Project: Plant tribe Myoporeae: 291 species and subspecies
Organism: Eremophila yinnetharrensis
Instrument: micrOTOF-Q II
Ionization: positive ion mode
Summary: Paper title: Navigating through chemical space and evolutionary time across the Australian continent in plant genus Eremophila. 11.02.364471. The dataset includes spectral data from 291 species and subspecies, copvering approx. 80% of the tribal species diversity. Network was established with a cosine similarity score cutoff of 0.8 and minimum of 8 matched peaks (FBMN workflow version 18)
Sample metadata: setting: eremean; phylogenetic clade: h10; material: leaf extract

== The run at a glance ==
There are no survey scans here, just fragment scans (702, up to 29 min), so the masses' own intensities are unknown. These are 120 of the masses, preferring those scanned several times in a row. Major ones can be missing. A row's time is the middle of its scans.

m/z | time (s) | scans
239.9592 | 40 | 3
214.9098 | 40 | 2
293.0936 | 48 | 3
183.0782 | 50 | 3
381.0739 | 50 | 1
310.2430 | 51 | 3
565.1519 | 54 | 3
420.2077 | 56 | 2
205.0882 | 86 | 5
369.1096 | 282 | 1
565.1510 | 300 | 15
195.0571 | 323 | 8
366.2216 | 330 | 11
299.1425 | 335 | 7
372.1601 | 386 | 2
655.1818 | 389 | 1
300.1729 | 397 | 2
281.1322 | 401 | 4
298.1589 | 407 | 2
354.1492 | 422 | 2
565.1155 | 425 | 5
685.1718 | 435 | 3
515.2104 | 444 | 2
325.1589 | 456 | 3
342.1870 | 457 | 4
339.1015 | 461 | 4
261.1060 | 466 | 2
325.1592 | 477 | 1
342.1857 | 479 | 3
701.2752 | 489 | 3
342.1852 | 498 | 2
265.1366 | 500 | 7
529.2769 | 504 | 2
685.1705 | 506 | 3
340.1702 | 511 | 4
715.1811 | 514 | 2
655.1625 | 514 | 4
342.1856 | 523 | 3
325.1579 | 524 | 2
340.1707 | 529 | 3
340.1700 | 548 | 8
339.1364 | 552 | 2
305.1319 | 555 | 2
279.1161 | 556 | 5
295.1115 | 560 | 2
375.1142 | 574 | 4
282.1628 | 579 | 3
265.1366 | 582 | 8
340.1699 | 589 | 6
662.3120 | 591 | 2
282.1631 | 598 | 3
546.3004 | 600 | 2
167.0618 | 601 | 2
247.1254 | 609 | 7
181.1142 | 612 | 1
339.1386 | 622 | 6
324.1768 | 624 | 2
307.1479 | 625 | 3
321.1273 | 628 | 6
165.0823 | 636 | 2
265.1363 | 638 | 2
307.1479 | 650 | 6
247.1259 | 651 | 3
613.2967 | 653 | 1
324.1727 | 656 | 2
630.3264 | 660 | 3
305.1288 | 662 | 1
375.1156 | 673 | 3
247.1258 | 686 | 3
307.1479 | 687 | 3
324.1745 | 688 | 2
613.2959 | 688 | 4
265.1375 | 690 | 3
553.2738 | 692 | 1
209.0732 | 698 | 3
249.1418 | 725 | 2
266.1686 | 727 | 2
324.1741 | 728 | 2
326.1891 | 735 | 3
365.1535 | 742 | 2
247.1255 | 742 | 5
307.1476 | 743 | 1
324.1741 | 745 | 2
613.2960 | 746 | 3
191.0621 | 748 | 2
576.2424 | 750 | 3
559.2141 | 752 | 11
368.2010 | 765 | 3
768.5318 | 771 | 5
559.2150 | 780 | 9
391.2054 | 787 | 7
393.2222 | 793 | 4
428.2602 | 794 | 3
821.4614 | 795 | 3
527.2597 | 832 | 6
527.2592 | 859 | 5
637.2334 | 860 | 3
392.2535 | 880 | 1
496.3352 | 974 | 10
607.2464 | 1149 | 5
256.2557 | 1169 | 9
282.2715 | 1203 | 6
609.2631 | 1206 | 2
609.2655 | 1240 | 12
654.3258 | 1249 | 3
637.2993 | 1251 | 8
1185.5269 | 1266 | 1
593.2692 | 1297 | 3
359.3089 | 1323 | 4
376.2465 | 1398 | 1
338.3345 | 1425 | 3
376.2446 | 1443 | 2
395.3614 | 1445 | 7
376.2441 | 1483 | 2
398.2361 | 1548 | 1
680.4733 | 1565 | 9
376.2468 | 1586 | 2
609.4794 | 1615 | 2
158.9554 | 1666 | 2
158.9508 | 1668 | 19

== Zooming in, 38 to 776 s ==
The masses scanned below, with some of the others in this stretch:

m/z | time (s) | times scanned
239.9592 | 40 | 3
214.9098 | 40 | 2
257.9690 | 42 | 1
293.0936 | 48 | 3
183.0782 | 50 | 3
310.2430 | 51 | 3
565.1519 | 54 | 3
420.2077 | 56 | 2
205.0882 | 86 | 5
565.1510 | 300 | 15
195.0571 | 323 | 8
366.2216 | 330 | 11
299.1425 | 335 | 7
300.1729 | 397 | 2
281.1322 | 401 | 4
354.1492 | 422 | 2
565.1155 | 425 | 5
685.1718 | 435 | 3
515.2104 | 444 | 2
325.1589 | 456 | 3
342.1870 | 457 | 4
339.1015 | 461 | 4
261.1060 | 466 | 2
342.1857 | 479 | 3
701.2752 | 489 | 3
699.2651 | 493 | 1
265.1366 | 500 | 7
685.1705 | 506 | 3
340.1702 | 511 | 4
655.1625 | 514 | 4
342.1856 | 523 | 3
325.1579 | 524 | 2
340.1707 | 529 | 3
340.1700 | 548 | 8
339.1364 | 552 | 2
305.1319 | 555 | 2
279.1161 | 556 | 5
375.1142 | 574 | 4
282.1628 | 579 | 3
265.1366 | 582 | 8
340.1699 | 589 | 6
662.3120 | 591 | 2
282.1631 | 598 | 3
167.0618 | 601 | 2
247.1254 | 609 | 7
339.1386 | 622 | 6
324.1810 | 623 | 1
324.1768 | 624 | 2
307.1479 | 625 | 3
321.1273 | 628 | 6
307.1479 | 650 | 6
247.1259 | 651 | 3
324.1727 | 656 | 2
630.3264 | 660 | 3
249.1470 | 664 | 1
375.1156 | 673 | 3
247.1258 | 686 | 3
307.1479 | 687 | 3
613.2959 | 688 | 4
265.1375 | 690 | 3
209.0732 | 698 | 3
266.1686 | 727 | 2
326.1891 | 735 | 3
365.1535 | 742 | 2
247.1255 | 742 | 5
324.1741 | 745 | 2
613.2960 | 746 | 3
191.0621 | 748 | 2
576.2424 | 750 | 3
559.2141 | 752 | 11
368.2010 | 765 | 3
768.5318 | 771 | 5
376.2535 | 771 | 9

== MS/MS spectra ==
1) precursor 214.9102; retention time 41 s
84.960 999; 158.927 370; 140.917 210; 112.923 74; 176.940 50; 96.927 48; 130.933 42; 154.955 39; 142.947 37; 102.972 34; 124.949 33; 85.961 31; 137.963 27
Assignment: Reads as inorganic or metal-containing ion.

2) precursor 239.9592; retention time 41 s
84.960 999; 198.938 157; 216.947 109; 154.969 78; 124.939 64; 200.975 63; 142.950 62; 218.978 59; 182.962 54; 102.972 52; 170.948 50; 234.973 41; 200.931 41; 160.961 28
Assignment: Reads as inorganic or metal-containing ion.

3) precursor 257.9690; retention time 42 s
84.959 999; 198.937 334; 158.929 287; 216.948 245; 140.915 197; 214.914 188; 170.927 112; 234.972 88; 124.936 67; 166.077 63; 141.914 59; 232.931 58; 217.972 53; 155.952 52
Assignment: Reads as inorganic or metal-containing ion.

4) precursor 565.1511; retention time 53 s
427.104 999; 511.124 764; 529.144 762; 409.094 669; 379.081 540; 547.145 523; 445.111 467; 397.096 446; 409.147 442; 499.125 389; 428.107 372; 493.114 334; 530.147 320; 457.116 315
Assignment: Likely Isoschaftoside, O=c1cc(-c2ccc(O)cc2)oc2c(C3OC(CO)C(O)C(O)C3O)c(O)c(C3OCC(O)C(O)C3O)c(O)c12 or a close isomer (C26H28O14, [M+H]+). Likely class: Flavonoids.
Annotated peaks: 397.096 C14H21O13+; 409.094 C15H21O13+; 409.147 C20H25O9+; 445.111 C22H21O10+; 457.116 C23H21O10+; 493.114 C26H21O10+; 499.125 C25H23O11+; 511.124 C26H23O11+; 547.145 C26H27O13+
Possible structures for C26H28O14 [M+H]+ (probability): Isoschaftoside, O=c1cc(-c2ccc(O)cc2)oc2c(C3OC(CO)C(O)C(O)C3O)c(O)c(C3OCC(O)C(O)C3O)c(O)c12: 0.26; Schaftoside, O=c1cc(-c2ccc(O)cc2)oc2c(C3OCC(O)C(O)C3O)c(O)c(C3OC(CO)C(O)C(O)C3O)c(O)c12: 0.25; something else: 0.49

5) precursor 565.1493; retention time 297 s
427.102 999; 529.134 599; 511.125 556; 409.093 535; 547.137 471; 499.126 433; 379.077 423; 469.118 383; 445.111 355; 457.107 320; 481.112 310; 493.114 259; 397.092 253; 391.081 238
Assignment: Ion C26H29O14+, likely [M+H]+ of C26H28O14; structure open. This scan alone may not settle the call.
Annotated peaks: 397.092 C21H17O8+; 409.093 C15H21O13+; 427.102 C22H19O9+; 445.111 C22H21O10+; 457.107 C23H21O10+; 469.118 C24H21O10+; 481.112 C25H21O10+; 493.114 C26H21O10+; 499.126 C25H23O11+; 511.125 C26H23O11+; 529.134 C26H25O12+

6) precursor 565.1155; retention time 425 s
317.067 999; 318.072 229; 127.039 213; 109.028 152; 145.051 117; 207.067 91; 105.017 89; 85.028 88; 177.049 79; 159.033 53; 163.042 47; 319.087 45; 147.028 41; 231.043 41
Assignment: Tentative composition C25H25O15+. This scan alone may not settle the call.
Annotated peaks: 85.028 C4H5O2+; 105.017 C3H5O4+; 109.028 C6H5O2+; 127.039 C6H7O3+; 145.051 C6H9O4+; 147.028 C5H7O5+; 207.067 C11H11O4+; 317.067 C16H13O7+

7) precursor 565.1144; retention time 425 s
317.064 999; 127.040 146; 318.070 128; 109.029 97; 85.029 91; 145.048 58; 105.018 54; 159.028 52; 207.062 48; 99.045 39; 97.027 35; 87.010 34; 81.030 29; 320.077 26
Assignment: Tentative composition C25H25O15+. This scan alone may not settle the call.
Annotated peaks: 85.029 C4H5O2+; 105.018 C3H5O4+; 109.029 C6H5O2+; 127.040 C6H7O3+; 145.048 C6H9O4+; 159.028 C6H7O5+; 317.064 C16H13O7+

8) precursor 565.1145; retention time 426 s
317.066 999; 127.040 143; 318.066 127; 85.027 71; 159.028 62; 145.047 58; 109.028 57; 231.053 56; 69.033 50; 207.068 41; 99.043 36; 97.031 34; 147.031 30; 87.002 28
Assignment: Tentative composition C25H25O15+. This scan alone may not settle the call.
Annotated peaks: 69.033 C4H5O+; 85.027 C4H5O2+; 109.028 C6H5O2+; 127.040 C6H7O3+; 159.028 C6H7O5+; 317.066 C16H13O7+

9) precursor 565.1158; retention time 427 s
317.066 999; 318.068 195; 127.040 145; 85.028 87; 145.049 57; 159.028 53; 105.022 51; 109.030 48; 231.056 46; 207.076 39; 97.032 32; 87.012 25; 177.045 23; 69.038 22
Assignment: Tentative composition C25H25O15+. This scan alone may not settle the call.
Annotated peaks: 85.028 C4H5O2+; 109.030 C6H5O2+; 127.040 C6H7O3+; 145.049 C6H9O4+; 159.028 C6H7O5+; 317.066 C16H13O7+

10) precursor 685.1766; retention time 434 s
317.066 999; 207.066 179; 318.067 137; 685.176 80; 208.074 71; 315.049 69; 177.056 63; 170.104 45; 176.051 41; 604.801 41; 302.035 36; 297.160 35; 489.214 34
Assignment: Ion C33H33O16+, likely [M+H]+ of C33H32O16; structure open.
Annotated peaks: 177.056 C10H9O3+; 207.066 C11H11O4+; 315.049 C16H11O7+; 317.066 C16H13O7+; 685.176 C33H33O16+ precursor

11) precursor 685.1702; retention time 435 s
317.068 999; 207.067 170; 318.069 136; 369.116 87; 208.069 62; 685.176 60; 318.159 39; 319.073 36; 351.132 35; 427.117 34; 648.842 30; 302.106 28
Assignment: Ion C33H33O16+, likely [M+H]+ of C33H32O16; structure open. Likely class: Flavonoids.
Annotated peaks: 207.067 C11H11O4+; 685.176 C33H33O16+ precursor

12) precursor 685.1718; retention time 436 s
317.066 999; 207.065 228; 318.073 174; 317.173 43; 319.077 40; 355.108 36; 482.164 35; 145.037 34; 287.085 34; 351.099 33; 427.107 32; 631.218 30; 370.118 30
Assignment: Ion C33H33O16+, likely [M+H]+ of C33H32O16; structure open.
Annotated peaks: 207.065 C11H11O4+; 317.066 C16H13O7+; 317.173 C19H25O4+

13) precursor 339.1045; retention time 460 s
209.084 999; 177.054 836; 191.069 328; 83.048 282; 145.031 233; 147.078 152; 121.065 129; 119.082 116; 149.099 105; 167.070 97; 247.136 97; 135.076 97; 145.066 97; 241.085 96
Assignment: Composition C16H19O8+; not identified further. This scan alone may not settle the call. Some main peaks are unassigned, so the spectrum may be mixed.

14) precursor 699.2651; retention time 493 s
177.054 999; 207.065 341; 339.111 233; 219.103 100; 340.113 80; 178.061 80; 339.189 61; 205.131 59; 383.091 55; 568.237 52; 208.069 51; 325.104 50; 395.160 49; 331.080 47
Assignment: Ion C36H43O14+, likely [M+H]+ of C36H42O14; structure open.
Annotated peaks: 177.054 C10H9O3+; 207.065 C11H11O4+; 219.103 C13H15O3+; 331.080 C17H15O7+; 339.111 C16H19O8+; 383.091 C24H15O5+; 395.160 C27H23O3+
Possible structures for C36H42O14 [M+H]+ (probability): COc1cc(C=CC(=O)OCC2OC(OCC3C(Cc4ccc(O)c(OC)c4)COC3c3ccc(O)c(OC)c3)C(O)C(O)C2O)ccc1O: 0.10; COc1cc(C=CC(=O)OCC2OC(OCC3C(CO)Cc4cc(OC)c(O)cc4C3c3ccc(O)c(OC)c3)C(O)C(O)C2O)ccc1O (in silico): 0.07; COc1cc(C=CC(=O)OCC2OC(Oc3ccc(CC4COC(c5ccc(O)c(OC)c5)C4CO)cc3OC)C(O)C(O)C2O)ccc1O: 0.05; something else: 0.78

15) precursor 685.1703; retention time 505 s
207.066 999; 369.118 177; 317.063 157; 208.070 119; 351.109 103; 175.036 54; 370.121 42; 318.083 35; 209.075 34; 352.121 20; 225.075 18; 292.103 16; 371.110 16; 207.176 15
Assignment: Ion C33H33O16+, likely [M+H]+ of C33H32O16; structure open. This scan alone may not settle the call.
Annotated peaks: 207.066 C11H11O4+; 351.109 C17H19O8+; 369.118 C17H21O9+
Possible structures for C33H32O16 [M+H]+ (probability): COc1cc(-c2oc3cc(O)cc(O)c3c(=O)c2OC2OC(COC(=O)C=Cc3cc(OC)c(O)c(OC)c3)C(O)C(O)C2O)ccc1O (in silico): 0.14; something else: 0.86

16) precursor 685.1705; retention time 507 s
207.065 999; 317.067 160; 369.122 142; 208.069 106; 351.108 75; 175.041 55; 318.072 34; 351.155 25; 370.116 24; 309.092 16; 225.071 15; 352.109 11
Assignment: Ion C33H33O16+, likely [M+H]+ of C33H32O16; structure open. This scan alone may not settle the call.
Annotated peaks: 207.065 C11H11O4+; 317.067 C16H13O7+; 351.108 C17H19O8+; 369.122 C17H21O9+
Possible structures for C33H32O16 [M+H]+ (probability): COc1cc(-c2oc3cc(O)cc(O)c3c(=O)c2OC2OC(COC(=O)C=Cc3cc(OC)c(O)c(OC)c3)C(O)C(O)C2O)ccc1O (in silico): 0.14; something else: 0.86

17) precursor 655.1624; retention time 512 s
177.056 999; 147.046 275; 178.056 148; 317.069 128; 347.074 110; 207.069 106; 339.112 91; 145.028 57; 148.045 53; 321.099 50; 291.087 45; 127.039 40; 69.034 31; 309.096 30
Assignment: Tentatively isorhamnetin 3-O-(6"-O-feruloyl)-glucoside, COc1cc(C=CC(=O)OCC2OC(Oc3c(-c4ccc(O)c(OC)c4)oc4cc(O)cc(O)c4c3=O)C(O)C(O)C2O)ccc1O or a related isomer (C32H30O15, [M+H]+). Likely class: Flavonoids. This scan alone may not settle the call.
Annotated peaks: 145.028 C9H5O2+; 147.046 C9H7O2+; 177.056 C10H9O3+; 291.087 C15H15O6+; 317.069 C9H17O12+
Possible structures for C32H30O15 [M+H]+ (probability): isorhamnetin 3-O-(6"-O-feruloyl)-glucoside, COc1cc(C=CC(=O)OCC2OC(Oc3c(-c4ccc(O)c(OC)c4)oc4cc(O)cc(O)c4c3=O)C(O)C(O)C2O)ccc1O: 0.17; COc1cc(O)c2c(=O)c(OC3OC(COC(=O)C=Cc4ccc(O)c(OC)c4)C(O)C(O)C3O)c(-c3ccc(O)c(O)c3)oc2c1 (in silico): 0.03; something else: 0.80

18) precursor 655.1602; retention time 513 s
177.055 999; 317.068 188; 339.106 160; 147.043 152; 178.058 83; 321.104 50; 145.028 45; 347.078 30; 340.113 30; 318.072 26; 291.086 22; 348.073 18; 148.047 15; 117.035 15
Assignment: Tentatively isorhamnetin 3-O-(6"-O-feruloyl)-glucoside, COc1cc(C=CC(=O)OCC2OC(Oc3c(-c4ccc(O)c(OC)c4)oc4cc(O)cc(O)c4c3=O)C(O)C(O)C2O)ccc1O or a related isomer (C32H30O15, [M+H]+). This scan alone may not settle the call.
Annotated peaks: 145.028 C9H5O2+; 147.043 C9H7O2+; 177.055 C10H9O3+; 339.106 C16H19O8+
Possible structures for C32H30O15 [M+H]+ (probability): isorhamnetin 3-O-(6"-O-feruloyl)-glucoside, COc1cc(C=CC(=O)OCC2OC(Oc3c(-c4ccc(O)c(OC)c4)oc4cc(O)cc(O)c4c3=O)C(O)C(O)C2O)ccc1O: 0.17; COc1cc(O)c2c(=O)c(OC3OC(COC(=O)C=Cc4ccc(O)c(OC)c4)C(O)C(O)C3O)c(-c3ccc(O)c(O)c3)oc2c1 (in silico): 0.03; something else: 0.80

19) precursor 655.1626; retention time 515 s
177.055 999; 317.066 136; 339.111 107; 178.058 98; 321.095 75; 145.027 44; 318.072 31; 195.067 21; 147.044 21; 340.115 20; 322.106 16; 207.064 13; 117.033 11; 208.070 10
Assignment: Tentatively isorhamnetin 3-O-(6"-O-feruloyl)-glucoside, COc1cc(C=CC(=O)OCC2OC(Oc3c(-c4ccc(O)c(OC)c4)oc4cc(O)cc(O)c4c3=O)C(O)C(O)C2O)ccc1O or a related isomer (C32H30O15, [M+H]+). This scan alone may not settle the call.
Annotated peaks: 145.027 C9H5O2+; 177.055 C10H9O3+; 317.066 C16H13O7+; 321.095 C16H17O7+
Possible structures for C32H30O15 [M+H]+ (probability): isorhamnetin 3-O-(6"-O-feruloyl)-glucoside, COc1cc(C=CC(=O)OCC2OC(Oc3c(-c4ccc(O)c(OC)c4)oc4cc(O)cc(O)c4c3=O)C(O)C(O)C2O)ccc1O: 0.17; COc1cc(O)c2c(=O)c(OC3OC(COC(=O)C=Cc4ccc(O)c(OC)c4)C(O)C(O)C3O)c(-c3ccc(O)c(O)c3)oc2c1 (in silico): 0.03; something else: 0.80

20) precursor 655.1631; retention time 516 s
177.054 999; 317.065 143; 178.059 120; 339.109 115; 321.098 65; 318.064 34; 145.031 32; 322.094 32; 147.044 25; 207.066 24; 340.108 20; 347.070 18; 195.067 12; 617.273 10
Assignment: Tentatively isorhamnetin 3-O-(6"-O-feruloyl)-glucoside, COc1cc(C=CC(=O)OCC2OC(Oc3c(-c4ccc(O)c(OC)c4)oc4cc(O)cc(O)c4c3=O)C(O)C(O)C2O)ccc1O or a related isomer (C32H30O15, [M+H]+). This scan alone may not settle the call.
Annotated peaks: 177.054 C10H9O3+; 317.065 C16H13O7+; 321.098 C16H17O7+; 339.109 C16H19O8+
Possible structures for C32H30O15 [M+H]+ (probability): isorhamnetin 3-O-(6"-O-feruloyl)-glucoside, COc1cc(C=CC(=O)OCC2OC(Oc3c(-c4ccc(O)c(OC)c4)oc4cc(O)cc(O)c4c3=O)C(O)C(O)C2O)ccc1O: 0.15; something else: 0.85

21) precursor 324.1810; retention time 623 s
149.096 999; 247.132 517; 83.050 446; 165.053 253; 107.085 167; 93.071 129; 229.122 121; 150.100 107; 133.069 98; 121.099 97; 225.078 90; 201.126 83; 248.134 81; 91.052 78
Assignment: Ion C17H26NO5+, likely [M+NH4]+ of C17H22O5; structure open.
Annotated peaks: 83.050 C5H7O+; 93.071 C7H9+; 107.085 C8H11+; 149.096 C10H13O+; 165.053 C9H9O3+; 201.126 C14H17O+; 229.122 C15H17O2+; 247.132 C15H19O3+
Possible structures for C17H22O5 [M+NH4]+ (probability): acetoxyanthecotulide, C=C1C(=O)OCC1C(C=C(C)CC(=O)C=C(C)C)OC(C)=O: 0.34; CC=C(COC(C)=O)C(=O)OC1C=C(C=O)C(C)(C)C=C1C: 0.21; C=C1C(=O)OCC1C(C=C(C)CCC=C(C)C=O)OC(C)=O: 0.03; something else: 0.42

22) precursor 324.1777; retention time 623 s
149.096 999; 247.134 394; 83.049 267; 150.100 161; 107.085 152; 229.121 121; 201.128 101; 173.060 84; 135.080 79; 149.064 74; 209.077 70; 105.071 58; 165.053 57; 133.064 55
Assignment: Ion C17H26NO5+, likely [M+NH4]+ of C17H22O5; structure open. This scan alone may not settle the call.
Annotated peaks: 83.049 C5H7O+; 105.071 C8H9+; 107.085 C8H11+; 133.064 C9H9O+; 135.080 C9H11O+; 149.096 C10H13O+; 165.053 C9H9O3+; 173.060 C11H9O2+; 201.128 C14H17O+; 229.121 C15H17O2+; 247.134 C15H19O3+
Possible structures for C17H22O5 [M+NH4]+ (probability): acetoxyanthecotulide, C=C1C(=O)OCC1C(C=C(C)CC(=O)C=C(C)C)OC(C)=O: 0.25; CC=C(COC(C)=O)C(=O)OC1C=C(C=O)C(C)(C)C=C1C: 0.15; something else: 0.60

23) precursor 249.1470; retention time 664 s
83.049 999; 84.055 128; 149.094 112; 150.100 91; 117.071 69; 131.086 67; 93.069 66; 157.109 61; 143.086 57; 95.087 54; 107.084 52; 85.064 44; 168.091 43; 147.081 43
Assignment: Tentative composition C15H21O3+.
Annotated peaks: 83.049 C5H7O+; 85.064 C5H9O+; 93.069 C7H9+; 95.087 C7H11+; 107.084 C8H11+; 117.071 C9H9+; 131.086 C10H11+; 143.086 C11H11+; 147.081 C10H11O+; 149.094 C10H13O+

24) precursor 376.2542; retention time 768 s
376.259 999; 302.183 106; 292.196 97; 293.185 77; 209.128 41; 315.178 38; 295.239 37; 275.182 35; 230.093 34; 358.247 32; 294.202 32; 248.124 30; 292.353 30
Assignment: [M+H]+ of C21H33N3O3; best candidate, uncertain: CC(C)(C)C(=O)Nc1cc(NC(=O)C(C)(C)C)cc(NC(=O)C(C)(C)C)c1. Likely class: Benzene and substituted derivatives. This scan alone may not settle the call.
Annotated peaks: 209.128 C11H17N2O2+; 293.185 C16H25N2O3+; 295.239 C17H31N2O2+; 302.183 C17H24N3O2+; 358.247 C21H32N3O2+; 376.259 C21H34N3O3+ precursor
Possible structures for C21H33N3O3 [M+H]+ (probability): CC(C)(C)C(=O)Nc1cc(NC(=O)C(C)(C)C)cc(NC(=O)C(C)(C)C)c1: 0.65; something else: 0.35

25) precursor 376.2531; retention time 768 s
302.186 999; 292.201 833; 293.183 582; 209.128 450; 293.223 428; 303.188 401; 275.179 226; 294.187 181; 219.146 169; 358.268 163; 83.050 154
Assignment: Likely CC(C)(C)C(=O)Nc1cc(NC(=O)C(C)(C)C)cc(NC(=O)C(C)(C)C)c1 (C21H33N3O3, [M+H]+).
Annotated peaks: 83.050 C5H7O+; 209.128 C11H17N2O2+; 292.201 C16H26N3O2+ from *Nc1cc(NC(=O)C(C)(C)C)cc(NC(=O)C(C)(C)C)c1; 293.183 C16H25N2O3+; 293.223 C17H29N2O2+; 302.186 C17H24N3O2+
Possible structures for C21H33N3O3 [M+H]+ (probability): CC(C)(C)C(=O)Nc1cc(NC(=O)C(C)(C)C)cc(NC(=O)C(C)(C)C)c1: 0.73; something else: 0.27

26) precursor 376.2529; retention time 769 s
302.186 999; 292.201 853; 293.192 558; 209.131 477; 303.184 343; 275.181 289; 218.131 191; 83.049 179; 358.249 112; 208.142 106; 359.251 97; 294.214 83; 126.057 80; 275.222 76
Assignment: Tentative composition C21H34N3O3+.
Annotated peaks: 83.049 C5H7O+; 126.057 C6H8NO2+; 208.142 C11H18N3O+; 209.131 C11H17N2O2+; 292.201 C16H26N3O2+; 294.214 C16H28N3O2+; 302.186 C17H24N3O2+; 358.249 C21H32N3O2+
Possible structures for C21H33N3O3 [M+H]+ (probability): CC(C)(C)C(=O)Nc1cc(NC(=O)C(C)(C)C)cc(NC(=O)C(C)(C)C)c1: 0.43; CC(C)CC(=O)Nc1cc(NC(=O)C(C)(C)C)cc(NC(=O)C(C)(C)C)c1: 0.04; something else: 0.53

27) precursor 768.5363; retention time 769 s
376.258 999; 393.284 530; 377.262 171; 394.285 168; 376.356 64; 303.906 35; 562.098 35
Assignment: [2M+NH4]+ of C21H33N3O3; best candidate, uncertain: CC(C)(C)C(=O)Nc1cc(NC(=O)C(C)(C)C)cc(NC(=O)C(C)(C)C)c1. This ion alone may not settle the call.

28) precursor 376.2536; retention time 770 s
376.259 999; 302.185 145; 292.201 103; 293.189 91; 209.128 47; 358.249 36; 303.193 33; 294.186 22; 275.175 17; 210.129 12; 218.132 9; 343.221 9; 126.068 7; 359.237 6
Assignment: Tentative composition C21H34N3O3+.
Annotated peaks: 209.128 C11H17N2O2+; 275.175 C16H23N2O2+; 292.201 C16H26N3O2+; 294.186 C20H24NO+; 302.185 C17H24N3O2+; 303.193 C19H27O3+; 358.249 C21H32N3O2+; 376.259 C21H34N3O3+ precursor
Possible structures for C21H33N3O3 [M+H]+ (probability): CC(C)(C)C(=O)Nc1cc(NC(=O)C(C)(C)C)cc(NC(=O)C(C)(C)C)c1: 0.43; CC(C)CC(=O)Nc1cc(NC(=O)C(C)(C)C)cc(NC(=O)C(C)(C)C)c1: 0.04; something else: 0.53

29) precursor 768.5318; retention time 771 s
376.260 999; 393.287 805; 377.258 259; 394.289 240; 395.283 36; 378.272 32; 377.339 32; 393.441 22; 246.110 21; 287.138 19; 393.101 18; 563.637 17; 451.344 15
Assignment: Tentative composition C42H70N7O6+. This ion alone may not settle the call.

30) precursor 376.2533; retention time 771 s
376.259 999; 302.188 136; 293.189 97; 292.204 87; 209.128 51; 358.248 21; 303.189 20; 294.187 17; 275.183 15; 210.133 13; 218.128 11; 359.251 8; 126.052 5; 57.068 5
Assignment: Likely CC(C)(C)C(=O)Nc1cc(NC(=O)C(C)(C)C)cc(NC(=O)C(C)(C)C)c1 (C21H33N3O3, [M+H]+).
Annotated peaks: 209.128 C11H17N2O2+; 218.128 C12H16N3O+; 294.187 C20H24NO+; 302.188 C17H24N3O2+; 358.248 C21H32N3O2+; 376.259 C21H34N3O3+ precursor
Possible structures for C21H33N3O3 [M+H]+ (probability): CC(C)(C)C(=O)Nc1cc(NC(=O)C(C)(C)C)cc(NC(=O)C(C)(C)C)c1: 0.75; something else: 0.25

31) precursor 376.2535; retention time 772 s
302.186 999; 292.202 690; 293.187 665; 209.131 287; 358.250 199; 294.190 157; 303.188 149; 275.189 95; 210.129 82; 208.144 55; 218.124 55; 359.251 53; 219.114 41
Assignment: Tentative composition C21H34N3O3+.
Annotated peaks: 208.144 C11H18N3O+; 219.114 C12H15N2O2+; 292.202 C16H26N3O2+; 302.186 C17H24N3O2+; 358.250 C21H32N3O2+
Possible structures for C21H33N3O3 [M+H]+ (probability): CC(C)(C)C(=O)Nc1cc(NC(=O)C(C)(C)C)cc(NC(=O)C(C)(C)C)c1: 0.43; CC(C)CC(=O)Nc1cc(NC(=O)C(C)(C)C)cc(NC(=O)C(C)(C)C)c1: 0.04; something else: 0.53

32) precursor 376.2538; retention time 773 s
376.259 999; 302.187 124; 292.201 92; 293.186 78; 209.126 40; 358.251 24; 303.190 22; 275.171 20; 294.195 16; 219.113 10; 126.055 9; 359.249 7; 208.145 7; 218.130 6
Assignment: Likely CC(C)(C)C(=O)Nc1cc(NC(=O)C(C)(C)C)cc(NC(=O)C(C)(C)C)c1 (C21H33N3O3, [M+H]+).
Annotated peaks: 126.055 C6H8NO2+; 208.145 C11H18N3O+; 209.126 C11H17N2O2+; 218.130 C12H16N3O+; 219.113 C12H15N2O2+; 292.201 C16H26N3O2+ from *Nc1cc(NC(=O)C(C)(C)C)cc(NC(=O)C(C)(C)C)c1; 294.195 C19H24N3+; 302.187 C17H24N3O2+; 358.251 C21H32N3O2+; 376.259 C21H34N3O3+ precursor
Possible structures for C21H33N3O3 [M+H]+ (probability): CC(C)(C)C(=O)Nc1cc(NC(=O)C(C)(C)C)cc(NC(=O)C(C)(C)C)c1: 0.76; something else: 0.24

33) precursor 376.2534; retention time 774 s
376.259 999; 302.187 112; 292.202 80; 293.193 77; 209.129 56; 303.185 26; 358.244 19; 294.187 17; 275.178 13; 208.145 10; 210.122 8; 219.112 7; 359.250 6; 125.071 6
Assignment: Tentative composition C21H34N3O3+.
Annotated peaks: 125.071 C6H9N2O+; 208.145 C11H18N3O+; 209.129 C11H17N2O2+; 210.122 C10H16N3O2+; 219.112 C12H15N2O2+; 275.178 C16H23N2O2+; 294.187 C20H24NO+; 302.187 C17H24N3O2+; 376.259 C21H34N3O3+ precursor
Possible structures for C21H33N3O3 [M+H]+ (probability): CC(C)(C)C(=O)Nc1cc(NC(=O)C(C)(C)C)cc(NC(=O)C(C)(C)C)c1: 0.43; CC(C)CC(=O)Nc1cc(NC(=O)C(C)(C)C)cc(NC(=O)C(C)(C)C)c1: 0.04; something else: 0.53

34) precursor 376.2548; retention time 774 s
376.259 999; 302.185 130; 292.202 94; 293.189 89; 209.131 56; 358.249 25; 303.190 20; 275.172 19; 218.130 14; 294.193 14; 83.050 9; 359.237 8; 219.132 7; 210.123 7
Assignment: Tentative composition C21H34N3O3+.
Annotated peaks: 83.050 C5H7O+; 210.123 C10H16N3O2+; 218.130 C12H16N3O+; 275.172 C16H23N2O2+; 302.185 C17H24N3O2+; 358.249 C21H32N3O2+; 376.259 C21H34N3O3+ precursor
Possible structures for C21H33N3O3 [M+H]+ (probability): CC(C)(C)C(=O)Nc1cc(NC(=O)C(C)(C)C)cc(NC(=O)C(C)(C)C)c1: 0.43; CC(C)CC(=O)Nc1cc(NC(=O)C(C)(C)C)cc(NC(=O)C(C)(C)C)c1: 0.04; something else: 0.53

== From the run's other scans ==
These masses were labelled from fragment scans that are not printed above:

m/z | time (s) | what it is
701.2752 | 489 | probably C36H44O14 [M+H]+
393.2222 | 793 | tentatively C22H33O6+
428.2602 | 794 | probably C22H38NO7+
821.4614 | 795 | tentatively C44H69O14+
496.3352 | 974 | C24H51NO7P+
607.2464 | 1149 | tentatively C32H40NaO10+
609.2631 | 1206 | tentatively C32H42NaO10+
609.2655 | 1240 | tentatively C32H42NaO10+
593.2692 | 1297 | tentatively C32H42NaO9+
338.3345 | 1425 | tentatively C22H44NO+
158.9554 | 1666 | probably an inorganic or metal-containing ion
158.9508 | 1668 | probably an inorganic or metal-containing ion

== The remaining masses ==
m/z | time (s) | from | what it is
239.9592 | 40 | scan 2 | probably an inorganic or metal-containing ion
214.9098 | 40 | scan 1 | probably an inorganic or metal-containing ion
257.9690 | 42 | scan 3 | probably an inorganic or metal-containing ion
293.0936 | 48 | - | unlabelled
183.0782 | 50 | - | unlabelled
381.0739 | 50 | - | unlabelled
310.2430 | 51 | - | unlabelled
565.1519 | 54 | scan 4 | likely Isoschaftoside or an isomer, C26H28O14 [M+H]+
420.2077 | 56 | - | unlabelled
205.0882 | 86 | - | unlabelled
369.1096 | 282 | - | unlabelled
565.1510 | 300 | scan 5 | probably C26H28O14 [M+H]+
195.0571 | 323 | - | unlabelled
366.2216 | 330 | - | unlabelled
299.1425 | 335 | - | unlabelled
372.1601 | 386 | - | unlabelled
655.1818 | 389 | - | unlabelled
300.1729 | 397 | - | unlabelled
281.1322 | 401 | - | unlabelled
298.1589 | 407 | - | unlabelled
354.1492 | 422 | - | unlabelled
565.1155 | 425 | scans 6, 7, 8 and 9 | tentatively C25H25O15+
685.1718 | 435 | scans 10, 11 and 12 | probably C33H32O16 [M+H]+
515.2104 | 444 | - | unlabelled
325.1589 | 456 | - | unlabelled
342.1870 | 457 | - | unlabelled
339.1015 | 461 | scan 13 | probably C16H19O8+ (the spectrum may be mixed)
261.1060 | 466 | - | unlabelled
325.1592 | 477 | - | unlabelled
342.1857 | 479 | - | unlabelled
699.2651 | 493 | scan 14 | probably C36H42O14 [M+H]+
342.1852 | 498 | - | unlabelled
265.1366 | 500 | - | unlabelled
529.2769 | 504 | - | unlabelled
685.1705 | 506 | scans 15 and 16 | probably C33H32O16 [M+H]+
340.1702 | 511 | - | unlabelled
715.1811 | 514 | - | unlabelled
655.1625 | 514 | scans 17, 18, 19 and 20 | tentatively isorhamnetin 3-O-(6"-O-feruloyl)-glucoside or an isomer, C32H30O15 [M+H]+
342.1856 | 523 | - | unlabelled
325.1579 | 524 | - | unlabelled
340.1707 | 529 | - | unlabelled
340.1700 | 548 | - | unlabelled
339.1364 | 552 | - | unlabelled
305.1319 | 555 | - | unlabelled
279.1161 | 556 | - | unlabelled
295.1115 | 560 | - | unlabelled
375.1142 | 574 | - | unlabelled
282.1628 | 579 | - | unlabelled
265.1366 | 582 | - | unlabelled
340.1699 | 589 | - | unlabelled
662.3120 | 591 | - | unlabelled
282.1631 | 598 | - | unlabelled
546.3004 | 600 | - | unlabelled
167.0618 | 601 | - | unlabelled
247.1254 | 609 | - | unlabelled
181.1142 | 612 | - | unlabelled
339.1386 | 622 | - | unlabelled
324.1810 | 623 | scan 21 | probably C17H22O5 [M+NH4]+
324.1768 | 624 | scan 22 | probably C17H22O5 [M+NH4]+
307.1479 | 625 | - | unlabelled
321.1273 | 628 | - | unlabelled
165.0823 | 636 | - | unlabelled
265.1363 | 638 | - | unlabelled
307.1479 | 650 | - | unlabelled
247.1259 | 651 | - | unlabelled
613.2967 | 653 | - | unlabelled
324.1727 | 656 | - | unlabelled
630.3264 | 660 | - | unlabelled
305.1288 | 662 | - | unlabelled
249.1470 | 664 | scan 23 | tentatively C15H21O3+
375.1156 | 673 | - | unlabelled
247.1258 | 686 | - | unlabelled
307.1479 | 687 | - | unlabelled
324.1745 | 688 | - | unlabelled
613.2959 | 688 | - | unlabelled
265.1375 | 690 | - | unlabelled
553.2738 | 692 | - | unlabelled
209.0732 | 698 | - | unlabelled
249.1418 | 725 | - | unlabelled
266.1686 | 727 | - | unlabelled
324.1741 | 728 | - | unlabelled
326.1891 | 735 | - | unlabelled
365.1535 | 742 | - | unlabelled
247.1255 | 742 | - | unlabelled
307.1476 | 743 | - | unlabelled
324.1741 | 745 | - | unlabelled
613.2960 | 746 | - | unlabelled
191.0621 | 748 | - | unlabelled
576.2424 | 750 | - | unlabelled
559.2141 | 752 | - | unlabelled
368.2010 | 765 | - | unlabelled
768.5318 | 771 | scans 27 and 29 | tentatively CC(C)(C)C(=O)Nc1cc(NC(=O)C(C)(C)C)cc(NC(=O)C(C)(C)C)c1, C21H33N3O3 [2M+NH4]+, usually a lab contaminant
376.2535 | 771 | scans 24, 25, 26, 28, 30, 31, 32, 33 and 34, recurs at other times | likely CC(C)(C)C(=O)Nc1cc(NC(=O)C(C)(C)C)cc(NC(=O)C(C)(C)C)c1, C21H33N3O3 [M+H]+, usually a lab contaminant (perhaps background, or a peak's tail)
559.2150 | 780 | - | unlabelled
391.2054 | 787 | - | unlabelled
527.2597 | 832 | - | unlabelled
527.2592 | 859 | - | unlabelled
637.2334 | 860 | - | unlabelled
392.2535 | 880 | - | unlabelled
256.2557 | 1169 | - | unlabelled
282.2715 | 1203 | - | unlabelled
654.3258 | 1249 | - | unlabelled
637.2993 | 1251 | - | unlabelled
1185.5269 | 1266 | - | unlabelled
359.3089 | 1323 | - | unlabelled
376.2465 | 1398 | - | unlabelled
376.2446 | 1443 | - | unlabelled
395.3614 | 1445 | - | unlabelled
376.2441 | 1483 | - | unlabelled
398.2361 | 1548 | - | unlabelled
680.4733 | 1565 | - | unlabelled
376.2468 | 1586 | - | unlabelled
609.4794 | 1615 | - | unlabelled